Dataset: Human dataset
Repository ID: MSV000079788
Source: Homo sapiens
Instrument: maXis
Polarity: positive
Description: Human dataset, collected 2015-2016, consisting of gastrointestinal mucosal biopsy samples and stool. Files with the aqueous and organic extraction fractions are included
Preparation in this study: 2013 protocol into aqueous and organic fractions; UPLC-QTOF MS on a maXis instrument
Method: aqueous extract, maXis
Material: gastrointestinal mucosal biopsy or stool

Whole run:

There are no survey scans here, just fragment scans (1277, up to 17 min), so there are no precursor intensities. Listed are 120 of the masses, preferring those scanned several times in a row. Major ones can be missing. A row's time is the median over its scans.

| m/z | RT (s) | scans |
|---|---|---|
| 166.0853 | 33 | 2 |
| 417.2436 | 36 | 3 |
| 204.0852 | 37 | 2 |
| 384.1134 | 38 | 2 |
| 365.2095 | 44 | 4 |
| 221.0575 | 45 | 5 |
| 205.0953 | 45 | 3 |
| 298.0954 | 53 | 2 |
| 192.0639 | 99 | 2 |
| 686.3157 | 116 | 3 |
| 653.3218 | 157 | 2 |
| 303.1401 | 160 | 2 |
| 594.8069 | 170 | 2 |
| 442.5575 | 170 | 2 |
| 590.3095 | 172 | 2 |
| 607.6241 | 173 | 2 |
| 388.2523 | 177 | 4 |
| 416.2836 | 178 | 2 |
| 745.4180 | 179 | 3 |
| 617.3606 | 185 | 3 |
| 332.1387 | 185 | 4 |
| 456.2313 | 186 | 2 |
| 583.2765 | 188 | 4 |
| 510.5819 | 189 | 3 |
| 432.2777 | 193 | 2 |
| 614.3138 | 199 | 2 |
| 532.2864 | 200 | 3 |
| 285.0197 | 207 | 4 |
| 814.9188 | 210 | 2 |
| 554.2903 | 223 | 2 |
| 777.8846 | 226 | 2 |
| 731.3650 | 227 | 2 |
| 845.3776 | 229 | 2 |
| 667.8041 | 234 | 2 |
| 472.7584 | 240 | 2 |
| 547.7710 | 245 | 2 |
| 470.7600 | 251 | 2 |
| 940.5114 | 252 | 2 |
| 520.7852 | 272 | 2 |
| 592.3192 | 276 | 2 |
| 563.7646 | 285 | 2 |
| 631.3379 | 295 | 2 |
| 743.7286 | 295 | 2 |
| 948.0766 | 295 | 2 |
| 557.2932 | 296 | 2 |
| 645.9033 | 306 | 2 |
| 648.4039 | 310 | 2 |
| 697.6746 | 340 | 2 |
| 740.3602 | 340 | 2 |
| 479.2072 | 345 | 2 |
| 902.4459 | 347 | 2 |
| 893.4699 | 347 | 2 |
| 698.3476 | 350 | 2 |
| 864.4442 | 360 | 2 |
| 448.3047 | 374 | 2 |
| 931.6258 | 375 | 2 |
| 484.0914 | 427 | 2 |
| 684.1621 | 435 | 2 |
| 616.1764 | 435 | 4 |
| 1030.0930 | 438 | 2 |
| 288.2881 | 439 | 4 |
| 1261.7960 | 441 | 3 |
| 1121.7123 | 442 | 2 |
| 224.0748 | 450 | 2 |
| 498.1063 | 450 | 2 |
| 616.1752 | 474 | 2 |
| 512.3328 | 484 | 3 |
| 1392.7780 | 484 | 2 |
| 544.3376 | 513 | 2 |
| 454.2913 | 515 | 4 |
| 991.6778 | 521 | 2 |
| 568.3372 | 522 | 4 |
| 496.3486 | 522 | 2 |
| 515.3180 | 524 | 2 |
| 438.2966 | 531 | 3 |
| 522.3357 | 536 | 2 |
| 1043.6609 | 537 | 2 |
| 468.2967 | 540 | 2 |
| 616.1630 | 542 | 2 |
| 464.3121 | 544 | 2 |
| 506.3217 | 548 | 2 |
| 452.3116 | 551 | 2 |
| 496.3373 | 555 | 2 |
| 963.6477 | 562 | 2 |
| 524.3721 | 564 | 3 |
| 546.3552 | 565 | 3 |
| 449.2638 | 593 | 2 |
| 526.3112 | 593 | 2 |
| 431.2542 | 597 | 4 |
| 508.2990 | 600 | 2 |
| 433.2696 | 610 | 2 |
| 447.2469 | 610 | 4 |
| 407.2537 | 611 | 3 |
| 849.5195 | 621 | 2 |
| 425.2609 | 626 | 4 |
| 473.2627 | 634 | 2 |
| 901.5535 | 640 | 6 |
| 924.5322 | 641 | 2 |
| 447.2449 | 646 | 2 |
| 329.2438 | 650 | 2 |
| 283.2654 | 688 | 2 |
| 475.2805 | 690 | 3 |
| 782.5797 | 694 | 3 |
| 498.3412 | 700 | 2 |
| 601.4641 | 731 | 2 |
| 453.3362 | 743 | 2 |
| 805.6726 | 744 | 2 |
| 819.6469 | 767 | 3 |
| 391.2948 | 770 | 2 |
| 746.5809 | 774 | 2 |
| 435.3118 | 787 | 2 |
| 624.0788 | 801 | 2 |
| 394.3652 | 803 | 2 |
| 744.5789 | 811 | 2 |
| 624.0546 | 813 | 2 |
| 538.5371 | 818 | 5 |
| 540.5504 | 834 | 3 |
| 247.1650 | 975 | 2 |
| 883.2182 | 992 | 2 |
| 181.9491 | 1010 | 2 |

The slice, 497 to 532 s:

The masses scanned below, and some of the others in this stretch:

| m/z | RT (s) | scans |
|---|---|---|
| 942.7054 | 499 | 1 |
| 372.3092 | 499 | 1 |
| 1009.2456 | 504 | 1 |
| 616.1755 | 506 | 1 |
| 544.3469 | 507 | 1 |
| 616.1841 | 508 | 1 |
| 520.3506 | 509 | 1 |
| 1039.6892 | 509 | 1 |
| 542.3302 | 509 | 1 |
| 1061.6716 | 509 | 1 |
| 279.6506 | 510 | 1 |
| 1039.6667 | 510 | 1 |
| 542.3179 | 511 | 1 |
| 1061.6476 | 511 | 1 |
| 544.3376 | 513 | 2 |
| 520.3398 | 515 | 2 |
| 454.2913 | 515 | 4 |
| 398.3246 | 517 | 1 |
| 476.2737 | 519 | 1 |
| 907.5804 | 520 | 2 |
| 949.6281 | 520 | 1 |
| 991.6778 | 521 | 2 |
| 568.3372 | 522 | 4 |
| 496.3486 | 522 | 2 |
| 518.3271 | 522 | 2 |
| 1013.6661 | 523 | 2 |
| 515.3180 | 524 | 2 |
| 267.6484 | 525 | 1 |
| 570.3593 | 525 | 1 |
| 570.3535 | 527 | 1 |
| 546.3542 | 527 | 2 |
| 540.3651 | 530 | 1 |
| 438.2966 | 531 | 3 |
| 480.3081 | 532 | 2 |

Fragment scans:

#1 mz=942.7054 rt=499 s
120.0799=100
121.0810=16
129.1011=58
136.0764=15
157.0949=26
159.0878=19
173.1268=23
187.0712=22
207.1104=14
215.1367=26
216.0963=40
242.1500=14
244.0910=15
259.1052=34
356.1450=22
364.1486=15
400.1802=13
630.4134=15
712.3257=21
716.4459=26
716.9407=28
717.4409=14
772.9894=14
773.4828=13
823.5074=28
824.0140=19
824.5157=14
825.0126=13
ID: No formula scored well. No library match.

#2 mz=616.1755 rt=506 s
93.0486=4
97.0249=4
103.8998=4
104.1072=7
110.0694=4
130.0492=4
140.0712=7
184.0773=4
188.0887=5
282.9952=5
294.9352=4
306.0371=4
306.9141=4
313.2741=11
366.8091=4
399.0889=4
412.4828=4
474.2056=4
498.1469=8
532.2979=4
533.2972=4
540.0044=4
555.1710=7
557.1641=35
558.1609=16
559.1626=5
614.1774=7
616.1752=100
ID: Small ions: 130.0492 C5H8NO3+, 104.1072 C5H14NO+. Possible markers: 104.1072 (choline). No formula scored well. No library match.

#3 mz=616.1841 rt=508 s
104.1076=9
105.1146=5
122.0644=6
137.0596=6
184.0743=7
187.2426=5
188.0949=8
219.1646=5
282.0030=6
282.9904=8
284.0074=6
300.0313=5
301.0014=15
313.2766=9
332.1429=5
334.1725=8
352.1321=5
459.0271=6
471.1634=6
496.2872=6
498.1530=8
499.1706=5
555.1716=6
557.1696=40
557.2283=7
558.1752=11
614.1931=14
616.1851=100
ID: Ion formula probably C26H34NO16+. Estimated probability 0.52.
Assigned peaks:
- m/z 616.1851 C26H34NO16+ precursor
- m/z 557.1696 C24H31NO14+•
- m/z 555.1716 C25H31O14+
- m/z 498.1530 C19H30O15+•
- m/z 471.1634 C25H27O9+
- m/z 459.0271 C16H13NO15+•
- m/z 332.1429 C25H18N+
- m/z 300.0313 C11H10NO9+
- m/z 282.9904 C7H7O12+
- m/z 137.0596 C8H9O2+
- m/z 104.1076 C5H14NO+

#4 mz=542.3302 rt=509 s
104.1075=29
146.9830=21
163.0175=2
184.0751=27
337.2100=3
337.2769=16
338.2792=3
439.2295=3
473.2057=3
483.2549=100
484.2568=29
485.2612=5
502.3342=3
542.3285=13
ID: Neutral losses: C3H9N to 483.2549. Small ions: 104.1075 C5H14NO+. Possible markers: 104.1075 (choline). No formula scored well. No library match.

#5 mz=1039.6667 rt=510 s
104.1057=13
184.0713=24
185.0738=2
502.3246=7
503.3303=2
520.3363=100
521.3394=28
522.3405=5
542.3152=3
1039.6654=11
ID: Ion formula C52H101N2O14P2+; adduct and structure open. Another ion of the same compound would help confirm this. Much of the strong signal is not assigned to this ion.

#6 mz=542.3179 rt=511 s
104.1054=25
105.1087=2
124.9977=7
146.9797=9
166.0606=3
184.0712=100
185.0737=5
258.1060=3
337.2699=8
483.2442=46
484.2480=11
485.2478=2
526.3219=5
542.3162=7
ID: Ion formula probably C26H50NNaO7P+. Estimated probability 0.87. Class: Glycerophospholipids.
Assigned peaks:
- m/z 542.3162 C26H50NNaO7P+ precursor
- m/z 483.2442 C23H41NaO7P+
- m/z 146.9797 C2H5NaO4P+
- m/z 104.1054 C5H14NO+

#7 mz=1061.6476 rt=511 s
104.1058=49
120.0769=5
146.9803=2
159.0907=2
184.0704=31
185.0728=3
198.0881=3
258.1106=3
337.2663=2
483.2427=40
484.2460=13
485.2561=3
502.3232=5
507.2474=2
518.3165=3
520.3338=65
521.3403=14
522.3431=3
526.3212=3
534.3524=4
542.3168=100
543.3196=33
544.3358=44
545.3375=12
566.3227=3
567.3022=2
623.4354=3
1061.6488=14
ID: Ion formula probably C52H100N2NaO14P2+. Much of the strong signal is not assigned to this ion.

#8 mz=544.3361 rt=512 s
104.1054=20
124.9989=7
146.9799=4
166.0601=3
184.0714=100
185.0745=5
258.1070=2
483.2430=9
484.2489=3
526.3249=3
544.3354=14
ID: Probably LPC 20:4, C28H50NO7P, as [M+H]+. Estimated probability 0.89.
Assigned peaks:
- m/z 544.3354 C28H51NO7P+ precursor
- m/z 184.0714 C5H15NO4P+
- m/z 124.9989 C2H6O4P+
- m/z 104.1054 C5H14NO+

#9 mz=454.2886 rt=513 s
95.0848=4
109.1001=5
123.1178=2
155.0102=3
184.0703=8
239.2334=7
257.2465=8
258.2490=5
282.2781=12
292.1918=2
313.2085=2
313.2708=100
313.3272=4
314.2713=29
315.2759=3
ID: Ion formula C21H45NO7P+; adduct and structure open. Estimated probability 1.00. Class: Glycerophospholipids.
Assigned peaks:
- m/z 313.2708 C19H37O3+
- m/z 282.2781 C18H36NO+
- m/z 257.2465 C16H33O2+
- m/z 109.1001 C8H13+

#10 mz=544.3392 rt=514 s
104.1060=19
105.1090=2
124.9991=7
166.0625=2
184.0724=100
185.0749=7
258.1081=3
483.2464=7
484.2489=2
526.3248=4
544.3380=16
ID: Fragments are those of a lysophosphatidylcholine. Mass fits LPC 20:4, C28H50NO7P, as [M+H]+. The chain is known only by its carbons and double bonds.
Assigned peaks:
- m/z 544.3380 C28H51NO7P+ precursor
- m/z 184.0724 C5H15NO4P+
- m/z 124.9991 C2H6O4P+
- m/z 104.1060 C5H14NO+

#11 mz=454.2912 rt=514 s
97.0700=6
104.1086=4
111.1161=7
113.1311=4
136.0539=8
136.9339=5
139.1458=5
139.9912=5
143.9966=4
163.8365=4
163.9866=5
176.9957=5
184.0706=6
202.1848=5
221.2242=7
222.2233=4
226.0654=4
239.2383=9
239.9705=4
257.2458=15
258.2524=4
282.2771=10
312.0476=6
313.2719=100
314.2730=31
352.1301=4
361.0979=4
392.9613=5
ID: Ion formula C21H45NO7P+; adduct and structure open. Estimated probability 0.98. Class: Glycerophospholipids.
Assigned peaks:
- m/z 313.2719 C19H37O3+
- m/z 282.2771 C18H36NO+
- m/z 257.2458 C16H33O2+
- m/z 221.2242 C16H29+
- m/z 113.1311 C8H17+
- m/z 111.1161 C8H15+

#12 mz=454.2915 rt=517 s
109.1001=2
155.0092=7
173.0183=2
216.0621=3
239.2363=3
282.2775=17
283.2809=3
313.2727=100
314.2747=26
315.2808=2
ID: Level 3: LPE 16:0 | C21H44NO7P | [M+H]+.
Assigned peaks:
- m/z 313.2727 C19H37O3+
- m/z 282.2775 C18H36NO+
- m/z 155.0092 C3H8O5P+

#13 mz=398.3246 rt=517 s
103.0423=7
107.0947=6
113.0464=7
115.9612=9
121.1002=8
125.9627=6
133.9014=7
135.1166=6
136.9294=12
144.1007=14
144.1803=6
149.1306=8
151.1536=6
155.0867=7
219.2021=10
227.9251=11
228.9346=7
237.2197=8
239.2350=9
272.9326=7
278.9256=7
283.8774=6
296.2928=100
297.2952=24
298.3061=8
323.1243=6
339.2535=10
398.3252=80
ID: Ion formula probably C23H44NO4+. Estimated probability 0.56.
Assigned peaks:
- m/z 398.3252 C23H44NO4+ precursor
- m/z 339.2535 C20H35O4+
- m/z 296.2928 C19H38NO+
- m/z 239.2350 C16H31O+
- m/z 237.2197 C16H29O+
- m/z 149.1306 C11H17+
- m/z 144.1007 C7H14NO2+
- m/z 135.1166 C10H15+
- m/z 121.1002 C9H13+

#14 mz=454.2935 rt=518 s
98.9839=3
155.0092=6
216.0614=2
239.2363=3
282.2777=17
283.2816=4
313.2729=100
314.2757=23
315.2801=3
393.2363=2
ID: LPE 16:0, C21H44NO7P, [M+H]+; lysophosphatidylethanolamine by its class-specific fragments. The spectrum gives chain length, not branching or attachment site.
Assigned peaks:
- m/z 313.2729 C19H37O3+
- m/z 282.2777 C18H36NO+
- m/z 155.0092 C3H8O5P+

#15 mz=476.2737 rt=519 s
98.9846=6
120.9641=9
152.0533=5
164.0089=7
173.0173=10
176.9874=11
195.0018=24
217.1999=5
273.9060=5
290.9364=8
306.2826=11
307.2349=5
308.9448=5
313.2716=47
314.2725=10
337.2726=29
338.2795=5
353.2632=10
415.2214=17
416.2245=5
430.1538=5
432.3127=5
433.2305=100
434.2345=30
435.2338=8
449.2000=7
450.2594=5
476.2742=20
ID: Elutes with scan 12, and the two masses fit one molecule, C21H44NO7P, as [M+H]+ there and [M+Na]+ here. Probably LPE 16:0, C21H44NO7P, as [M+Na]+. Estimated probability 0.90.
Assigned peaks:
- m/z 476.2742 C21H44NNaO7P+ precursor
- m/z 433.2305 C19H39NaO7P+
- m/z 415.2214 C19H37NaO6P+
- m/z 353.2632 C19H38NaO4+
- m/z 338.2795 C17H41NO3P+
- m/z 313.2716 C19H37O3+
- m/z 195.0018 C3H9NaO6P+

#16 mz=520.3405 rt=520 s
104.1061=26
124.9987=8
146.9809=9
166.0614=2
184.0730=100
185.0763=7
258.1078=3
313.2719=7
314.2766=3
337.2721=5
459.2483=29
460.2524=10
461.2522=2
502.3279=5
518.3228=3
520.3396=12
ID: Ion C26H51NO7P+, likely [M+H]+ of C26H50NO7P; structure open. Estimated probability 0.99. Class: Glycerophospholipids.
Assigned peaks:
- m/z 520.3396 C26H51NO7P+ precursor
- m/z 502.3279 C26H49NO6P+
- m/z 337.2721 C21H37O3+
- m/z 313.2719 C19H37O3+
- m/z 184.0730 C5H15NO4P+
- m/z 124.9987 C2H6O4P+
- m/z 104.1061 C5H14NO+

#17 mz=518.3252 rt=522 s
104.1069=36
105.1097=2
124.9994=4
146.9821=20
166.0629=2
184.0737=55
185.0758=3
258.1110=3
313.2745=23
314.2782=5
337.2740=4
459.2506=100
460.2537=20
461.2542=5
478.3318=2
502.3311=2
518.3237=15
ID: Ion formula C24H50NNaO7P+; adduct and structure open. Estimated probability 0.97. Class: Glycerophospholipids.
Assigned peaks:
- m/z 518.3237 C24H50NNaO7P+ precursor
- m/z 104.1069 C5H14NO+

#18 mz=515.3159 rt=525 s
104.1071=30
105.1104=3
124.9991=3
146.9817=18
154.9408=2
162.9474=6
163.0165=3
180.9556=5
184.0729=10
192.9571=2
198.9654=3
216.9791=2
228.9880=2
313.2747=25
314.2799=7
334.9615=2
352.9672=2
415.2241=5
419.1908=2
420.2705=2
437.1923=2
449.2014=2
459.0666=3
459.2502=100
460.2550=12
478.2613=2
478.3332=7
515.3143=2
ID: Neutral losses: C4H8 to 459.2502. Small ions: 104.1071 C5H14NO+. Possible markers: 104.1071 (choline). No formula scored well. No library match.

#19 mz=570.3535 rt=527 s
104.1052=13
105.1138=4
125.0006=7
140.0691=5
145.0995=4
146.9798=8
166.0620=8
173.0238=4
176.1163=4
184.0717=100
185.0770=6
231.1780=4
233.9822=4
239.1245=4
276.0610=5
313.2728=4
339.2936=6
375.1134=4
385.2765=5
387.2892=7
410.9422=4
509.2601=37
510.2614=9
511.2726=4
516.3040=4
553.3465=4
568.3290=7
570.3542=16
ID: Ion C30H53NO7P+, likely [M+H]+ of C30H52NO7P; structure open. Estimated probability 0.80. Class: Glycerophospholipids.
Assigned peaks:
- m/z 570.3542 C30H53NO7P+ precursor
- m/z 516.3040 C26H47NO7P+
- m/z 313.2728 C19H37O3+
- m/z 276.0610 C10H15NO6P+
- m/z 239.1245 C13H19O4+
- m/z 184.0717 C5H15NO4P+
- m/z 166.0620 C5H13NO3P+
- m/z 140.0691 C7H10NO2+
- m/z 104.1052 C5H14NO+

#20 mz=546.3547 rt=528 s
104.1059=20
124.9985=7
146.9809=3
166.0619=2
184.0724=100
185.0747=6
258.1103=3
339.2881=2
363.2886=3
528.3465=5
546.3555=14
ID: Ion C28H53NO7P+, likely [M+H]+ of C28H52NO7P; structure open. Estimated probability 1.00. Class: Glycerophospholipids.
Assigned peaks:
- m/z 546.3555 C28H53NO7P+ precursor
- m/z 184.0724 C5H15NO4P+
- m/z 124.9985 C2H6O4P+
- m/z 104.1059 C5H14NO+

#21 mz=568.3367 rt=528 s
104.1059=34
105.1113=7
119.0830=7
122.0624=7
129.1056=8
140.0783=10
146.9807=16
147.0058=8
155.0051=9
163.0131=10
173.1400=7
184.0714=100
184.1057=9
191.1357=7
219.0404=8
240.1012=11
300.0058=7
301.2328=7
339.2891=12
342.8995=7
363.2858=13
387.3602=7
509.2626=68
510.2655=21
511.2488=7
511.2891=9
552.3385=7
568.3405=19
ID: Ion formula C28H52NNaO7P+; adduct and structure open. Estimated probability 0.96. Class: Glycerophospholipids. Another ion of the same compound would help confirm this.
Assigned peaks:
- m/z 568.3405 C28H52NNaO7P+ precursor
- m/z 509.2626 C25H43NaO7P+
- m/z 339.2891 C21H39O3+
- m/z 240.1012 C15H14NO2+
- m/z 163.0131 C3H9NaO4P+
- m/z 146.9807 C2H5NaO4P+
- m/z 104.1059 C5H14NO+

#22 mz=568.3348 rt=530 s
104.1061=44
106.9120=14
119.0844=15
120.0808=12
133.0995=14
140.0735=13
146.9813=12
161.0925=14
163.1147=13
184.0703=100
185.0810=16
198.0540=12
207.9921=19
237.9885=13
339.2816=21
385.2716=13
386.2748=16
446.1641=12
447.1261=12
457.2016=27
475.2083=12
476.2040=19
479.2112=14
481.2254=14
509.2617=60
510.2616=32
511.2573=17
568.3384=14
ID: Ion formula probably C30H51NO7P+. This scan alone may not settle the call.

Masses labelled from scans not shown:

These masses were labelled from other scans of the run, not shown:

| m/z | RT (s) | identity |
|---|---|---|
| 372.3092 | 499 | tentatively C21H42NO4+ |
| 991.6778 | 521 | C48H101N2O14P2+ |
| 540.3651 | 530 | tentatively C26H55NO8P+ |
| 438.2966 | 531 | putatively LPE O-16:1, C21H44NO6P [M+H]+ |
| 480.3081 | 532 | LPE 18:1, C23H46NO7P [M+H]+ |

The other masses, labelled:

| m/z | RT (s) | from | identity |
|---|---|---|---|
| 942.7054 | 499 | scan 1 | unlabelled |
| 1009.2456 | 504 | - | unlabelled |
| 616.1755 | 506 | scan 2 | unlabelled |
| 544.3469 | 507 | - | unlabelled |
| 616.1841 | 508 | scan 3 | tentatively C26H34NO16+ |
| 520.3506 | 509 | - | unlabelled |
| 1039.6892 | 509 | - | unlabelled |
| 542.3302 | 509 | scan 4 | unlabelled |
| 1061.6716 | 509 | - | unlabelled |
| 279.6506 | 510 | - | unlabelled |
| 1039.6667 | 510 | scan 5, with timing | probably [2M+H]+ of the molecule that gives 520.3398 (C26H50NO7P) |
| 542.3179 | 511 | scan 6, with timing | probably [M+Na]+ of the molecule that gives 520.3398 (C26H50NO7P) |
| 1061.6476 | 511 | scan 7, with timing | probably [2M+Na]+ of the molecule that gives 520.3398 (C26H50NO7P) |
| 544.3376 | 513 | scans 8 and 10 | likely LPC 20:4, C28H50NO7P [M+H]+ |
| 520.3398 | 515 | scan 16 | probably C26H50NO7P [M+H]+ |
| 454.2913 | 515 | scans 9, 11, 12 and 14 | LPE 16:0, C21H44NO7P [M+H]+ |
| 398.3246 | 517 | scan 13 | tentatively C23H44NO4+ |
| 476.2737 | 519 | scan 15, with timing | probably [M+Na]+ of the molecule that gives 454.2913 (LPE 16:0) |
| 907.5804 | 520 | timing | probably [2M+H]+ of the molecule that gives 454.2913 (LPE 16:0) |
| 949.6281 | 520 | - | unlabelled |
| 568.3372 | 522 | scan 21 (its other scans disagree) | probably C28H52NNaO7P+ |
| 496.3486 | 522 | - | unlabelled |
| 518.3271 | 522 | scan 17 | C24H50NNaO7P+ |
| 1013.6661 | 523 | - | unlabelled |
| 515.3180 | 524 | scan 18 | unlabelled |
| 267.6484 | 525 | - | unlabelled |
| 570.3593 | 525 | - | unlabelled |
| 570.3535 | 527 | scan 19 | probably C30H52NO7P [M+H]+ |
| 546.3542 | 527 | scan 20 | probably C28H52NO7P [M+H]+ |

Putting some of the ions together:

- At 515 s, 4 masses probably come from one molecule, C26H50NO7P: 520.3398 [M+H]+, 542.3179 [M+Na]+, 1039.6667 [2M+H]+ and 1061.6476 [2M+Na]+.
- At 515 s, 3 masses probably come from one molecule, LPE 16:0 (C21H44NO7P): 454.2913 [M+H]+, 476.2737 [M+Na]+ and 907.5804 [2M+H]+.